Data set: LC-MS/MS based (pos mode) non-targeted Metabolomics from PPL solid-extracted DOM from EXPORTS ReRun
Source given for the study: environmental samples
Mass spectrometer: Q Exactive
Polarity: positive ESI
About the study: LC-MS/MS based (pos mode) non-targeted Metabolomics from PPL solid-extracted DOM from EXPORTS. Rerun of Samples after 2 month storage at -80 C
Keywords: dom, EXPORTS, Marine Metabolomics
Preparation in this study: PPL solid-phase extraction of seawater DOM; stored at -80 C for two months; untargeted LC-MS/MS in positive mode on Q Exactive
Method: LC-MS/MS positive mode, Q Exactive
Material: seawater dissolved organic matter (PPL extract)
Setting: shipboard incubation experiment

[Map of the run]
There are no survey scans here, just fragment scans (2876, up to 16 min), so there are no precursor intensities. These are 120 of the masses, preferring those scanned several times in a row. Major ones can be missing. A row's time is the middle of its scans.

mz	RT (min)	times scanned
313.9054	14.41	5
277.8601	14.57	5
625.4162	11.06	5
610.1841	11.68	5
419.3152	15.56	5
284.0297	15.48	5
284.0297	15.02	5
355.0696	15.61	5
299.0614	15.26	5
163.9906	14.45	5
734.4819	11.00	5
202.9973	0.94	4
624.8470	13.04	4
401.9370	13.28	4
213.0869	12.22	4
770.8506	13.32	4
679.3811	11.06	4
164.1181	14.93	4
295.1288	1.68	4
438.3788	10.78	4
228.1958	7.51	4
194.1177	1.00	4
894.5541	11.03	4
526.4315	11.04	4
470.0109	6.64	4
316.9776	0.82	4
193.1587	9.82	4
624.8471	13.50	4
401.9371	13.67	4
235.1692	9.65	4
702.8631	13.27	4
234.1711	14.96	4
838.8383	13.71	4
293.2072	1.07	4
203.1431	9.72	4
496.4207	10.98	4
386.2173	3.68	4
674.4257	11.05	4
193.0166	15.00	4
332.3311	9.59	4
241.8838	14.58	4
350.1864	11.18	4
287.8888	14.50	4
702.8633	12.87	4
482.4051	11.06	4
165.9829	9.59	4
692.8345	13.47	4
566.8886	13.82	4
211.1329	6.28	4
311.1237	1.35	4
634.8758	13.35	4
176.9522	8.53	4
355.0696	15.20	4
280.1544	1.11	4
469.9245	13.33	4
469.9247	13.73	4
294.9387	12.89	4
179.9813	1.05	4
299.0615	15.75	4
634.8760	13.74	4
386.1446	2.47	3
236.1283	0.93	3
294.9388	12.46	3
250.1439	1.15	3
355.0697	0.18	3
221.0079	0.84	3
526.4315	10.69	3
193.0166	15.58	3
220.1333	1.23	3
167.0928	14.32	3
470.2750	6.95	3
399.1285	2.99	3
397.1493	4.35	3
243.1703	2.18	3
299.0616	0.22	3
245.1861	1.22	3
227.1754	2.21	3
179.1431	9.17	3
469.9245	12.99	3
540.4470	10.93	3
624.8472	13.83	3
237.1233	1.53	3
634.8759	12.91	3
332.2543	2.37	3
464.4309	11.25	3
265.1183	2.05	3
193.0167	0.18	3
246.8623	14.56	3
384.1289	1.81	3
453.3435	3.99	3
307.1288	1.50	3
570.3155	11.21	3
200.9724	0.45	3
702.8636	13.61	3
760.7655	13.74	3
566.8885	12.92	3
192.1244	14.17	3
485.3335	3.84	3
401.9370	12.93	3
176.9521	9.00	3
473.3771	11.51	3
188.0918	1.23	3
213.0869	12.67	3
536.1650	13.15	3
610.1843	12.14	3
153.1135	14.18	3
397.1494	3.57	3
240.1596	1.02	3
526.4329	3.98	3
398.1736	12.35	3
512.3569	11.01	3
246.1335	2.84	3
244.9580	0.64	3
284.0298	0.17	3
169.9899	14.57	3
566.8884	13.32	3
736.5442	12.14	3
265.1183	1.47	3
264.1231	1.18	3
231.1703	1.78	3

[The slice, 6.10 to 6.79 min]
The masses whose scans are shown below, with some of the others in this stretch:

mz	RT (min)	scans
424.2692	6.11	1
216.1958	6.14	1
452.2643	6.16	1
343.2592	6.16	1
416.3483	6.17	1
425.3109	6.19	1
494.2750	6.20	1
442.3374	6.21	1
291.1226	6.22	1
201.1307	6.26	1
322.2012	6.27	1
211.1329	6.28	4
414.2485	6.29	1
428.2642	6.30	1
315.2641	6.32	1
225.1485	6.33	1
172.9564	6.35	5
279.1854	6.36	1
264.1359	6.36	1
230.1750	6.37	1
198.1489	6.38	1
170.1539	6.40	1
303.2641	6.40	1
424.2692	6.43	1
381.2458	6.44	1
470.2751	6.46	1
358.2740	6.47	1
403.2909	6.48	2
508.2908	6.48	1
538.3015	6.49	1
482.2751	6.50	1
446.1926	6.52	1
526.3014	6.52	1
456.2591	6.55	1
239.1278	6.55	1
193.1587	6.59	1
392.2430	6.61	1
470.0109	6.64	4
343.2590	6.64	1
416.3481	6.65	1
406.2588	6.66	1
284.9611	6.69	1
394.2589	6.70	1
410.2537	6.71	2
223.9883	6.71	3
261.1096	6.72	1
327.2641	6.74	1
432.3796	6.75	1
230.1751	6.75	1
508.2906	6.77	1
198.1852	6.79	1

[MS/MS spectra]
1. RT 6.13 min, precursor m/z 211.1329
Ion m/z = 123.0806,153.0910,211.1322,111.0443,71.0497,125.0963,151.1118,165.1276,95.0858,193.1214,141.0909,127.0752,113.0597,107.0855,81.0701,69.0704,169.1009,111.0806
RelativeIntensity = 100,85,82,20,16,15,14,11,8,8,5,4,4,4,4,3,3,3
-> Composition C12H19O3+; not identified further.
Annotated peaks:
- 71.0497 = C4H7O+
- 95.0858 = C7H11+
- 111.0443 = C6H7O2+
- 113.0597 = C6H9O2+ (loss of C6H10O)
- 123.0806 = C8H11O+ (loss of C4H8O2)
- 125.0963 = C8H13O+ (loss of C4H6O2)
- 127.0752 = C7H11O2+ (loss of C5H8O)
- 141.0909 = C8H13O2+ (loss of C4H6O)
- 151.1118 = C10H15O+ (loss of C2H4O2)
- 153.0910 = C9H13O2+ (loss of C3H6O)
- 165.1276 = C11H17O+ (loss of CH2O2)
- 211.1322 = precursor

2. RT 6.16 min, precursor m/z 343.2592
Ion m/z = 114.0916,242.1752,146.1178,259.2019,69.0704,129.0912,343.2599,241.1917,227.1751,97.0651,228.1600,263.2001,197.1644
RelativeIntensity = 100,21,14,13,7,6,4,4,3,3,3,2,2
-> C18H35N2O4+; most likely C18H34N2O4 as [M+H]+. No structure assigned. Likely class: Fatty Acyls.
Annotated peaks:
- 69.0704 = C5H9+
- 114.0916 = C6H12NO+
- 129.0912 = C7H13O2+
- 146.1178 = C7H16NO2+
- 242.1752 = C13H24NO3+
- 259.2019 = C13H27N2O3+ (loss of C5H8O)
- 343.2599 = precursor

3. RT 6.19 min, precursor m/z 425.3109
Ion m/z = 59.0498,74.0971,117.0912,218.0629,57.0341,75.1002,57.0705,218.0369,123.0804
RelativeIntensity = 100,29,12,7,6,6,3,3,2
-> [M+H]+ of C21H44O8; a weak lead is CC(O)COCC(C)OCC(C)OCC(C)OCC(C)OCC(C)OCC(C)O or something close to it. Likely class: Organooxygen compounds.
Annotated peaks:
- 57.0341 = C3H5O+
- 59.0498 = C3H7O+
- 117.0912 = C6H13O2+

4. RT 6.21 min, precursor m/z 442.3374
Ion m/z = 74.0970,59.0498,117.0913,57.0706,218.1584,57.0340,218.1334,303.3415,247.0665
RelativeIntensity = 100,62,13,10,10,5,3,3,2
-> Comes out with scan 3, and together they fit one molecule, C21H44O8, as [M+H]+ there and [M+NH4]+ here. So this ion is probably C21H48NO8+.
Annotated peaks:
- 57.0340 = C3H5O+
- 57.0706 = C4H9+
- 59.0498 = C3H7O+
- 117.0913 = C6H13O2+

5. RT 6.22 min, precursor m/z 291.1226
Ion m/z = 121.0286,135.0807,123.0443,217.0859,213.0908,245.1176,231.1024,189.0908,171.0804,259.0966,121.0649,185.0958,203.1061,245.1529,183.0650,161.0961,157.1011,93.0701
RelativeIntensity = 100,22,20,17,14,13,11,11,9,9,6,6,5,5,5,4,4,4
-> C16H19O5+; most likely C16H18O5 as [M+H]+. No structure assigned.
Annotated peaks:
- 121.0286 = C7H5O2+
- 121.0649 = C8H9O+
- 123.0443 = C7H7O2+
- 135.0807 = C9H11O+
- 161.0961 = C11H13O+
- 171.0804 = C12H11O+
- 183.0650 = C9H11O4+
- 185.0958 = C13H13O+
- 189.0908 = C12H13O2+
- 213.0908 = C14H13O2+ (loss of C2H6O3)
- 217.0859 = C13H13O3+ (loss of C3H6O2)
- 231.1024 = C14H15O3+ (loss of C2H4O2)
- 245.1176 = C15H17O3+ (loss of CH2O2)
- 259.0966 = C15H15O4+ (loss of CH4O)

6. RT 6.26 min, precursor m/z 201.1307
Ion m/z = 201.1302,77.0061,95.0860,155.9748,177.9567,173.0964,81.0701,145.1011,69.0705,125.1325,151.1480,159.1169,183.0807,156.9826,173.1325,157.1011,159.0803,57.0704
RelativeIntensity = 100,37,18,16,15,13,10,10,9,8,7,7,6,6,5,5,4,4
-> Composition C11H21OS+; not identified further.
Annotated peaks:
- 57.0704 = C4H9+
- 69.0705 = C5H9+
- 77.0061 = C2H5OS+
- 81.0701 = C6H9+
- 95.0860 = C7H11+
- 125.1325 = C9H17+ (loss of C2H4OS)
- 151.1480 = C11H19+ (loss of H2OS)
- 201.1302 = precursor

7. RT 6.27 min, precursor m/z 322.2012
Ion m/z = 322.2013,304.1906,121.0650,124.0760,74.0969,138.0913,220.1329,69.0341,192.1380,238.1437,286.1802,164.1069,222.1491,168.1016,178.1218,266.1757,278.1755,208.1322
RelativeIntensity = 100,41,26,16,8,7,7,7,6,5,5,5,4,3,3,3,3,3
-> Composition C18H28NO4+; not identified further.
Annotated peaks:
- 69.0341 = C4H5O+
- 74.0969 = C4H12N+
- 121.0650 = C8H9O+
- 124.0760 = C7H10NO+
- 138.0913 = C8H12NO+
- 164.1069 = C10H14NO+
- 168.1016 = C9H14NO2+
- 192.1380 = C12H18NO+
- 220.1329 = C13H18NO2+
- 222.1491 = C13H20NO2+
- 238.1437 = C13H20NO3+ (loss of C5H8O)
- 266.1757 = C15H24NO3+ (loss of C3H4O)
- 278.1755 = C16H24NO3+ (loss of C2H4O)
- 286.1802 = C18H24NO2+ (loss of 2 H2O)
- 304.1906 = C18H26NO3+ (loss of H2O)
- 322.2013 = precursor

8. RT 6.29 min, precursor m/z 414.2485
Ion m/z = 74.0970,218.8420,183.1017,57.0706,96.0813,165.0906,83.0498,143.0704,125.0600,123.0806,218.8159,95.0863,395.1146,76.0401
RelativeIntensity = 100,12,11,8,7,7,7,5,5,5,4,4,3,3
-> Composition C21H36NO7+; not identified further.
Annotated peaks:
- 57.0706 = C4H9+
- 74.0970 = C4H12N+
- 83.0498 = C5H7O+
- 96.0813 = C6H10N+
- 123.0806 = C8H11O+
- 125.0600 = C7H9O2+
- 143.0704 = C7H11O3+
- 165.0906 = C10H13O2+
- 183.1017 = C10H15O3+

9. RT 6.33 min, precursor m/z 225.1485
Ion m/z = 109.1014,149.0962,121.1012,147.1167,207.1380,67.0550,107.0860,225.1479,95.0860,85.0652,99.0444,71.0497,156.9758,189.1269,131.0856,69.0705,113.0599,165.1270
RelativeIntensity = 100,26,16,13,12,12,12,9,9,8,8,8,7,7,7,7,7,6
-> C13H21O3+; most likely C13H20O3 as [M+H]+. No structure assigned.
Annotated peaks:
- 67.0550 = C5H7+
- 69.0705 = C5H9+
- 71.0497 = C4H7O+
- 85.0652 = C5H9O+
- 95.0860 = C7H11+
- 99.0444 = C5H7O2+
- 107.0860 = C8H11+
- 109.1014 = C8H13+
- 113.0599 = C6H9O2+
- 121.1012 = C9H13+
- 131.0856 = C10H11+
- 147.1167 = C11H15+ (loss of C2H6O3)
- 149.0962 = C10H13O+ (loss of C3H8O2)
- 165.1270 = C11H17O+ (loss of C2H4O2)
- 189.1269 = C13H17O+ (loss of 2 H2O)
- 207.1380 = C13H19O2+ (loss of H2O)
- 225.1479 = precursor

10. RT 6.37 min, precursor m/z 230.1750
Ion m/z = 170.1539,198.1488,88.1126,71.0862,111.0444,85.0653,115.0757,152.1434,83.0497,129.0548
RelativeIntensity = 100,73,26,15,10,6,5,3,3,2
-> C12H24NO3+; most likely C12H23NO3 as [M+H]+. No structure assigned. Likely class: Fatty Acyls.
Annotated peaks:
- 71.0862 = C5H11+
- 85.0653 = C5H9O+
- 88.1126 = C5H14N+
- 111.0444 = C6H7O2+
- 115.0757 = C6H11O2+
- 170.1539 = C10H20NO+ (loss of C2H4O2)
- 198.1488 = C11H20NO2+ (loss of CH4O)

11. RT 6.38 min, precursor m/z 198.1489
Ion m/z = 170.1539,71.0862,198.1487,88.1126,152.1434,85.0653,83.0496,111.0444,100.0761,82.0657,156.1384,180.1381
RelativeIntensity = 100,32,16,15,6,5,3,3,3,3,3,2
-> Composition C11H20NO2+; not identified further. May be an in-source fragment.
Annotated peaks:
- 71.0862 = C5H11+
- 85.0653 = C5H9O+
- 88.1126 = C5H14N+
- 152.1434 = C10H18N+ (loss of CH2O2)
- 170.1539 = C10H20NO+ (loss of CO)
- 198.1487 = precursor

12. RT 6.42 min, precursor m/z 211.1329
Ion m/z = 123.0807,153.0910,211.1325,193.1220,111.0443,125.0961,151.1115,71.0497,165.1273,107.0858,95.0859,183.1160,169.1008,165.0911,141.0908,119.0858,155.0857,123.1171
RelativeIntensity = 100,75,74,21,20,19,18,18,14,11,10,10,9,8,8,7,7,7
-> Composition C12H19O3+; not identified further.
Annotated peaks:
- 71.0497 = C4H7O+
- 95.0859 = C7H11+
- 107.0858 = C8H11+
- 111.0443 = C6H7O2+
- 119.0858 = C9H11+ (loss of C3H8O3)
- 123.0807 = C8H11O+ (loss of C4H8O2)
- 123.1171 = C9H15+ (loss of C3H4O3)
- 125.0961 = C8H13O+ (loss of C4H6O2)
- 141.0908 = C8H13O2+ (loss of C4H6O)
- 151.1115 = C10H15O+ (loss of C2H4O2)
- 153.0910 = C9H13O2+ (loss of C3H6O)
- 165.0911 = C10H13O2+ (loss of C2H6O)
- 165.1273 = C11H17O+ (loss of CH2O2)
- 193.1220 = C12H17O2+ (loss of H2O)
- 211.1325 = precursor

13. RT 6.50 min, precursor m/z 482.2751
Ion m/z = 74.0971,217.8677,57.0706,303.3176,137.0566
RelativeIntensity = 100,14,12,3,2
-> Small ions: 74.0971 C4H12N+. Candidate ion formulas, none certain: C25H40NO8+ 0.34. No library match.

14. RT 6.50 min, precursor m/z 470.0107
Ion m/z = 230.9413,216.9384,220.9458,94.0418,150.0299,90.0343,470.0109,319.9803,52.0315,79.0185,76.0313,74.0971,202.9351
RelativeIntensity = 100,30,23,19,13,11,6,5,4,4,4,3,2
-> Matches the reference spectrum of Iodonitrotetrazolium. Formula C19H13IN5O2, ion [M]+, structure O=[N+]([O-])c1ccc(-[n+]2nc(-c3ccccc3)nn2-c2ccc(I)cc2)cc1. Compound class: Organoheterocyclic compounds > Azoles.

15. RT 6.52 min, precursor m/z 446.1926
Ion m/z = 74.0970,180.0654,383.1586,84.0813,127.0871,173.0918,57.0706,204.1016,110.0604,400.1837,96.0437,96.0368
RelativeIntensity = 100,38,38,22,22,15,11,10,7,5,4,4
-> Small ions: 127.0871 C6H11N2O+, 110.0604 C6H8NO+, 84.0813 C5H10N+, 74.0970 C4H12N+. Formula: undetermined. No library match.

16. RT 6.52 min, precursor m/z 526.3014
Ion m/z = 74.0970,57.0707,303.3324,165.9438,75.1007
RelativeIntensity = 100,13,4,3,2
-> Best ion formula, uncertain: C27H44NO9+. Another ion of the same compound would help confirm this.
Annotated peaks:
- 57.0707 = C4H9+
- 74.0970 = C4H12N+

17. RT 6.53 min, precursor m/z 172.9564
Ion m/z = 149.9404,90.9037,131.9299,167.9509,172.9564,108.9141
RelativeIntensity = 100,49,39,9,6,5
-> Likely inorganic or metal-containing ion.

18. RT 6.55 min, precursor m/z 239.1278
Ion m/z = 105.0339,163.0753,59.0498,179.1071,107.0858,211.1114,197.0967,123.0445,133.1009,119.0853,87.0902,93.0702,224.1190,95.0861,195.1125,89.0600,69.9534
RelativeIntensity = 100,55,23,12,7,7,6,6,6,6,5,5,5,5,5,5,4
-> C13H19O4+; most likely C13H18O4 as [M+H]+. No structure assigned.
Annotated peaks:
- 59.0498 = C3H7O+
- 89.0600 = C4H9O2+
- 93.0702 = C7H9+
- 95.0861 = C7H11+
- 105.0339 = C7H5O+
- 107.0858 = C8H11+
- 119.0853 = C9H11+
- 123.0445 = C7H7O2+
- 133.1009 = C10H13+
- 163.0753 = C10H11O2+ (loss of C3H8O2)
- 179.1071 = C11H15O2+ (loss of C2H4O2)
Candidates for C13H18O4 [M+H]+, with the chance of each:
- 2-[2-(2-methoxyethoxy)ethoxy]-1-phenylethanone, COCCOCCOCC(=O)c1ccccc1, p=0.14
- 1-(2-hydroxypropoxy)propan-2-yl benzoate, CC(O)COCC(C)OC(=O)c1ccccc1, p=0.09
- other, p=0.77

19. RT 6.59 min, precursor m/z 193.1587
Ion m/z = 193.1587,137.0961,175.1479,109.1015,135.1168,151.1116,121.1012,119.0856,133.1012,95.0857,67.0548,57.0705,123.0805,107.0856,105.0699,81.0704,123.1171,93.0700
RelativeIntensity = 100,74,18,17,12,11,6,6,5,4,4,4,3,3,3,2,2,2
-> C13H21O+; most likely C13H20O as [M+H]+. No structure assigned.
Annotated peaks:
- 57.0705 = C4H9+
- 67.0548 = C5H7+
- 95.0857 = C7H11+ (loss of C6H10O)
- 109.1015 = C8H13+ (loss of C5H8O)
- 119.0856 = C9H11+ (loss of C4H10O)
- 121.1012 = C9H13+ (loss of C4H8O)
- 133.1012 = C10H13+ (loss of C3H8O)
- 135.1168 = C10H15+ (loss of C3H6O)
- 137.0961 = C9H13O+ (loss of C4H8)
- 151.1116 = C10H15O+ (loss of C3H6)
- 175.1479 = C13H19+ (loss of H2O)
- 193.1587 = precursor
Candidates for C13H20O [M+H]+, with the chance of each:
- Ionone, CC(=O)C=CC1C(C)=CCCC1(C)C, p=0.42
- 3,5,5-trimethyl-6-(2-methylprop-1-enyl)cyclohex-3-en-1-one, CC(C)=CC1C(=O)CC(C)=CC1(C)C, p=0.04
- other, p=0.54

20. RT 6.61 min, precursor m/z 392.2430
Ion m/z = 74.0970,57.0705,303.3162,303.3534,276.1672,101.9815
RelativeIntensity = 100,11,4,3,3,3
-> Best ion formula, uncertain: C22H34NO5+.
Annotated peaks:
- 57.0705 = C4H9+
- 74.0970 = C4H12N+

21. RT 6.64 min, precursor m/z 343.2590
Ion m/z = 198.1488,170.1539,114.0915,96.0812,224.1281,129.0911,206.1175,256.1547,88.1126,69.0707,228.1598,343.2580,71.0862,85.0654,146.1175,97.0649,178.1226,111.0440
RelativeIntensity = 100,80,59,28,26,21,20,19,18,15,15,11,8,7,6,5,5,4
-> C18H35N2O4+; most likely C18H34N2O4 as [M+H]+. No structure assigned.
Annotated peaks:
- 69.0707 = C5H9+
- 71.0862 = C5H11+
- 85.0654 = C5H9O+
- 88.1126 = C5H14N+
- 96.0812 = C6H10N+
- 97.0649 = C6H9O+
- 114.0915 = C6H12NO+
- 129.0911 = C7H13O2+
- 146.1175 = C7H16NO2+
- 170.1539 = C10H20NO+
- 178.1226 = C11H16NO+
- 198.1488 = C11H20NO2+
- 228.1598 = C12H22NO3+
- 256.1547 = C13H22NO4+ (loss of C5H13N)
- 343.2580 = precursor
Candidates for C18H34N2O4 [M+H]+, with the chance of each:
- CCCCCNC(=O)CCCCC(=O)NCCCCCC(=O)OC (in silico), p=0.18
- other, p=0.82

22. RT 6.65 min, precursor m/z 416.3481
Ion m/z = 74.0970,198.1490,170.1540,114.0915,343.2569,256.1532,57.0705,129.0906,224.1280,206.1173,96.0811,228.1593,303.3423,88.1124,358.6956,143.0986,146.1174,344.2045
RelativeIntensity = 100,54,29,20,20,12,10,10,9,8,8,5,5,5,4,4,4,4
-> Candidate ion formulas, none certain: C22H46N3O4+ 0.50. Top candidate: [M+H]+ of C22H45N3O4. Under C22H46N3O4+: assigned ions: 228.1593 C12H22NO3+, 224.1280 C12H18NO3+, 206.1173 C12H16NO2+, 198.1490 C11H20NO2+, 170.1540 C10H20NO+, 146.1174 C7H16NO2+, 129.0906 C7H13O2+, 114.0915 C6H12NO+, 96.0811 C6H10N+, 88.1124 C5H14N+, 74.0970 C4H12N+, 57.0705 C4H9+. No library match.

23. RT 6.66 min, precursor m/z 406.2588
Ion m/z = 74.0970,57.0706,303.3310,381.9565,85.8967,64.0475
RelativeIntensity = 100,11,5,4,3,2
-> Best ion formula, uncertain: C23H36NO5+.
Annotated peaks:
- 57.0706 = C4H9+
- 74.0970 = C4H12N+

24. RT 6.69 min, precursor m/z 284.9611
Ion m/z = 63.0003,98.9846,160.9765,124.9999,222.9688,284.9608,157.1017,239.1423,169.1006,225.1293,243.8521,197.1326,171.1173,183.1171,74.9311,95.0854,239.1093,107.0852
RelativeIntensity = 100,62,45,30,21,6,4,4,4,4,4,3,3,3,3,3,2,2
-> Putatively Tris(2-chloroethyl) phosphate (C6H12Cl3O4P, [M+H]+): O=P(OCCCl)(OCCCl)OCCCl. Compound class: Organic phosphoric acids and derivatives.

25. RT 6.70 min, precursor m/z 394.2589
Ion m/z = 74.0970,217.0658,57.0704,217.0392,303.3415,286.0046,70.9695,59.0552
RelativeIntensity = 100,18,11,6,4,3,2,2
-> Composition C22H36NO5+; not identified further. A better scan would help confirm this.
Annotated peaks:
- 57.0704 = C4H9+
- 74.0970 = C4H12N+

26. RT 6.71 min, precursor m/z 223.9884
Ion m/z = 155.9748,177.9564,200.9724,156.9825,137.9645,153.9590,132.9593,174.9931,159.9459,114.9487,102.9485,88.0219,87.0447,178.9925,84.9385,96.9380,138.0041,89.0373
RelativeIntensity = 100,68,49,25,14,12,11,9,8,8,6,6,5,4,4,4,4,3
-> Likely inorganic or metal-containing ion.

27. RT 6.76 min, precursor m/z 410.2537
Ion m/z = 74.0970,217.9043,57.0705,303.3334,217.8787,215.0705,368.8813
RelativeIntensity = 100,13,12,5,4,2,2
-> Best ion formula, uncertain: C22H36NO6+.
Annotated peaks:
- 57.0705 = C4H9+
- 74.0970 = C4H12N+
Candidates for C22H35NO6 [M+H]+, with the chance of each:
- CCCCNC(=O)C1OC2OC3(CCCCC3)OC2C2OC3(CCCCC3)OC12, p=0.25
- other, p=0.75

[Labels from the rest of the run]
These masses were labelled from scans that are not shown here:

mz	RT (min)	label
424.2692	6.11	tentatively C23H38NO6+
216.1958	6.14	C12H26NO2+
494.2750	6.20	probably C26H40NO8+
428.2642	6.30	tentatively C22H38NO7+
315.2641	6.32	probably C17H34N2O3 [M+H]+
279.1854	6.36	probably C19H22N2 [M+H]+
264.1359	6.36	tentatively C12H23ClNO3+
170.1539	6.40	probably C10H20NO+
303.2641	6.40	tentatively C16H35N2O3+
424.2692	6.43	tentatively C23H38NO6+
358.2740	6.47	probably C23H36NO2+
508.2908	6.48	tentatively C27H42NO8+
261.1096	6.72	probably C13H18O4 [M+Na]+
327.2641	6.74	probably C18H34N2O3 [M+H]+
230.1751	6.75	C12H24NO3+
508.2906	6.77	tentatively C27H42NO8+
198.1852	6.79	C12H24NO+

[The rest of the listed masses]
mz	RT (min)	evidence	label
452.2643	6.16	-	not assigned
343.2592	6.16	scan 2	probably C18H34N2O4 [M+H]+
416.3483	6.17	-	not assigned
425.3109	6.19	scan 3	tentatively CC(O)COCC(C)OCC(C)OCC(C)OCC(C)OCC(C)OCC(C)O or an isomer, C21H44O8 [M+H]+, usually a lab contaminant
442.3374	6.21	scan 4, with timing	probably [M+NH4]+ of the molecule that gives 425.3109 (tentatively CC(O)COCC(C)OCC(C)OCC(C)OCC(C)OCC(C)OCC(C)O or an isomer), usually a lab contaminant
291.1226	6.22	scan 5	probably C16H18O5 [M+H]+
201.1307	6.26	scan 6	C11H21OS+
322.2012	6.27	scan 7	C18H28NO4+
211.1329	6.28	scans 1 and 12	C12H19O3+
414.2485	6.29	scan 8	C21H36NO7+
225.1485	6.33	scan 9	probably C13H20O3 [M+H]+
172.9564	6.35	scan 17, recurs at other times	probably an inorganic or metal-containing ion (perhaps background, or a peak's tail)
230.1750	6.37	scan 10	probably C12H23NO3 [M+H]+
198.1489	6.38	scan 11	C11H20NO2+
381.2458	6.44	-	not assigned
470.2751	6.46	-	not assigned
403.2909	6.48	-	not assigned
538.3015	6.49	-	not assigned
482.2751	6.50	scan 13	not assigned
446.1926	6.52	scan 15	not assigned
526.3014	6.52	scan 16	tentatively C27H44NO9+
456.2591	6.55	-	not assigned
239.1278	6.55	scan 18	probably C13H18O4 [M+H]+
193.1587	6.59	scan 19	probably C13H20O [M+H]+
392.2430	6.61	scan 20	tentatively C22H34NO5+
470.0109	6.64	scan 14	putatively Iodonitrotetrazolium, C19H13IN5O2 [M]+
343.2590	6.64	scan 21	probably C18H34N2O4 [M+H]+
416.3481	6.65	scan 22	not assigned
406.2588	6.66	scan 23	tentatively C23H36NO5+
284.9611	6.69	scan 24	putatively Tris(2-chloroethyl) phosphate, C6H12Cl3O4P [M+H]+, usually a lab contaminant
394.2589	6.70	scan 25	probably C22H36NO5+
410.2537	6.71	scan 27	tentatively C22H36NO6+
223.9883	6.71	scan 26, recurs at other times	probably an inorganic or metal-containing ion (perhaps background, or a peak's tail)
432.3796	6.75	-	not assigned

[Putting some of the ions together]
- At 6.19 min, 2 masses probably come from one molecule, tentatively CC(O)COCC(C)OCC(C)OCC(C)OCC(C)OCC(C)OCC(C)O or an isomer (C21H44O8), usually a lab contaminant: 425.3109 [M+H]+ and 442.3374 [M+NH4]+.